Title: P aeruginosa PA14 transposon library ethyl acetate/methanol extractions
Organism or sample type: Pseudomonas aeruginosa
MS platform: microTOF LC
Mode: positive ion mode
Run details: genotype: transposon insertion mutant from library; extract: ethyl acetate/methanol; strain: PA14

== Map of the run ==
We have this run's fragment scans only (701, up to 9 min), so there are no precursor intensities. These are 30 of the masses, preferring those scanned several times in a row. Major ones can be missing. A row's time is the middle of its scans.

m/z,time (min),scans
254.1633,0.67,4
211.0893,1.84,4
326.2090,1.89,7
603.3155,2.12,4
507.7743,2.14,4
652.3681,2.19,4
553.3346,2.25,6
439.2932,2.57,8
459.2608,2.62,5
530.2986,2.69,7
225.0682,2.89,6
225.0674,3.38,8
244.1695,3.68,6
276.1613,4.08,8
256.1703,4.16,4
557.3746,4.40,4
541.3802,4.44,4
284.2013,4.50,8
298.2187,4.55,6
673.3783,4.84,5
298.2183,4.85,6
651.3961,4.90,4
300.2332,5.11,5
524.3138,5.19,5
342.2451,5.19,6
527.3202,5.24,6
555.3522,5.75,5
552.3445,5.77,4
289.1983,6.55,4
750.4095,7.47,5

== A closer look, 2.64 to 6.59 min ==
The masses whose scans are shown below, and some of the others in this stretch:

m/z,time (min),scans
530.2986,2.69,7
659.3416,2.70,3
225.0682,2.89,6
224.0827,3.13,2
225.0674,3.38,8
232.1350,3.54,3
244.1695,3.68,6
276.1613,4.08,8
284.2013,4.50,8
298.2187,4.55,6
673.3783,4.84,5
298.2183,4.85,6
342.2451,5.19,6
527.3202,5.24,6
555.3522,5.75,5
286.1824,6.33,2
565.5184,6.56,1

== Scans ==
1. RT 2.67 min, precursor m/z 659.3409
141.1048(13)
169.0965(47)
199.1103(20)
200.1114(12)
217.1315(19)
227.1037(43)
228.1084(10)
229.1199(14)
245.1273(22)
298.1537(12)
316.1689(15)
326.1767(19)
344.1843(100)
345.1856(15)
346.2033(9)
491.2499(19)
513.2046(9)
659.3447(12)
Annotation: Likely formula C32H46N6O9 ([M+H]+, ion C32H47N6O9+).
Peaks:
169.0965 C8H13N2O2+
245.1273 C14H17N2O2+
326.1767 C20H24NO3+
513.2046 C24H29N6O7+
659.3447 C32H47N6O9+ (precursor)
Chance of each structure for C32H46N6O9 [M+H]+:
CC(N)C(=O)N1CCCC1C(=O)NC(Cc1ccccc1)C(=O)N1CCCC1C(=O)NC(CCC(=O)O)C(=O)NC(C(=O)O)C(C)C (in silico) (0.23)
none of these (0.77)

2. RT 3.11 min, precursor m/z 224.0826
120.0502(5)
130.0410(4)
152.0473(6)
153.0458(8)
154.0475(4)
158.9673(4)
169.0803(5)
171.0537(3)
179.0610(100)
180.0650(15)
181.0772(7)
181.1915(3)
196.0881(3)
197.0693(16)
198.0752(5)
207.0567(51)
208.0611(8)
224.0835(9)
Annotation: C13H9N3O, seen as [M+H]+; assigned to phenazine-1-carboxamide, NC(=O)c1cccc2nc3ccccc3nc12. Likely class: Diazanaphthalenes.
Peaks:
130.0410 C7H4N3+ (C6H6O lost)
179.0610 C12H7N2+ (CH3NO lost)
181.0772 C12H9N2+ (HNCO lost)
197.0693 C12H9N2O+ (HCN lost)
207.0567 C13H7N2O+ (NH3 lost)
224.0835 C13H10N3O+ (precursor)
Chance of each structure for C13H9N3O [M+H]+:
phenazine-1-carboxamide, NC(=O)c1cccc2nc3ccccc3nc12 (0.92)
none of these (0.08)

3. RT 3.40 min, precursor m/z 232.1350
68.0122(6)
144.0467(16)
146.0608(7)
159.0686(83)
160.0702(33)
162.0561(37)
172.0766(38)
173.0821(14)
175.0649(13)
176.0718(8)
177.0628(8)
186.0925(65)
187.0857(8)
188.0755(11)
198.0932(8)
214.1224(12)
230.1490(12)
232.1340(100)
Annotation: Likely formula C14H17NO2 ([M+H]+, ion C14H18NO2+). Likely class: Quinolines and derivatives.
Peaks:
68.0122 C3H2NO+
146.0608 C9H8NO+ (C5H10O lost)
162.0561 C9H8NO2+ (C5H10 lost)
172.0766 C11H10NO+ (C3H8O lost)
176.0718 C10H10NO2+ (C4H8 lost)
186.0925 C12H12NO+ (C2H6O lost)
198.0932 C13H12NO+
214.1224 C14H16NO+ (H2O lost)
232.1340 C14H18NO2+ (precursor)
Chance of each structure for C14H17NO2 [M+H]+:
1-hydroxy-2-pentylquinolin-4-one, CCCCCc1cc(=O)c2ccccc2n1O (0.50)
none of these (0.50)

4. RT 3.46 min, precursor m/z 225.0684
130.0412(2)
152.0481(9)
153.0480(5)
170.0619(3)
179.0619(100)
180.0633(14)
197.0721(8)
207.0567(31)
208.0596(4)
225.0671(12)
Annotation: C13H8N2O2, seen as [M+H]+; assigned to phenazine-1-carboxylic acid, O=C(O)c1cccc2nc3ccccc3nc12.
Peaks:
152.0481 C11H6N+ (C2H3NO2 lost)
179.0619 C12H7N2+ (CH2O2 lost)
197.0721 C12H9N2O+ (CO lost)
207.0567 C13H7N2O+ (H2O lost)
225.0671 C13H9N2O2+ (precursor)
Chance of each structure for C13H8N2O2 [M+H]+:
phenazine-1-carboxylic acid, O=C(O)c1cccc2nc3ccccc3nc12 (0.96)
none of these (0.04)

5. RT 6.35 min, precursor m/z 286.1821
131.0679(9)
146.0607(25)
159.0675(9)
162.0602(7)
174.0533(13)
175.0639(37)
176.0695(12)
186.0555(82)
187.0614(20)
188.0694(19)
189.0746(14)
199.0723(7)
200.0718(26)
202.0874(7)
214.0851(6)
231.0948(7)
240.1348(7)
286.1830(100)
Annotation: Likely formula C18H23NO2 ([M+H]+, ion C18H24NO2+). Likely class: Quinolines and derivatives.
Peaks:
146.0607 C9H8NO+
174.0533 C10H8NO2+
186.0555 C11H8NO2+
188.0694 C11H10NO2+ (C7H14 lost)
200.0718 C12H10NO2+ (C6H14 lost)
202.0874 C12H12NO2+ (C6H12 lost)
214.0851 C13H12NO2+ (C5H12 lost)
286.1830 C18H24NO2+ (precursor)

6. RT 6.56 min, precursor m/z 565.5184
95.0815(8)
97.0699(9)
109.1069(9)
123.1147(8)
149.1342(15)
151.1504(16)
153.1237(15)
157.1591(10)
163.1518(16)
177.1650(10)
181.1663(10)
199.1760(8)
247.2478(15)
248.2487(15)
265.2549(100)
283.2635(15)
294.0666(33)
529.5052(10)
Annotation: Ion formula C36H69O4+; adduct and structure open. Likely class: Fatty Acyls.
Peaks:
149.1342 C11H17+
157.1591 C10H21O+
177.1650 C13H21+
265.2549 C18H33O+
283.2635 C18H35O2+

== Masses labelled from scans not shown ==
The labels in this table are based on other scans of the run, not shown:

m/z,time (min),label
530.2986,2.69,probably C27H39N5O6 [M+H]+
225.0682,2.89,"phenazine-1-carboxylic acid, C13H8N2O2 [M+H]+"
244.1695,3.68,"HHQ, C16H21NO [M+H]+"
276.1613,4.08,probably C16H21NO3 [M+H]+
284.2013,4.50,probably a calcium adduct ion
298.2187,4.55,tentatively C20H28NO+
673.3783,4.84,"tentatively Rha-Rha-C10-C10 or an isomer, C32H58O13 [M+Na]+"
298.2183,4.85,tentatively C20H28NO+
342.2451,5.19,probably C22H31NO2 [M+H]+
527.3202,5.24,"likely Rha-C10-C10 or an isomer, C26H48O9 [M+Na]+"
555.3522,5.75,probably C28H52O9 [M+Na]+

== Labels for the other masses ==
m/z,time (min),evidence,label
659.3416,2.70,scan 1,probably C32H46N6O9 [M+H]+
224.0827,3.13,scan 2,"phenazine-1-carboxamide, C13H9N3O [M+H]+"
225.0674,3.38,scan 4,"phenazine-1-carboxylic acid, C13H8N2O2 [M+H]+"
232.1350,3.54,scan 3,probably C14H17NO2 [M+H]+
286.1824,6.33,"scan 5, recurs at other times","probably C18H23NO2 [M+H]+ (perhaps background, or a peak's tail)"
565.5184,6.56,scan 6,C36H69O4+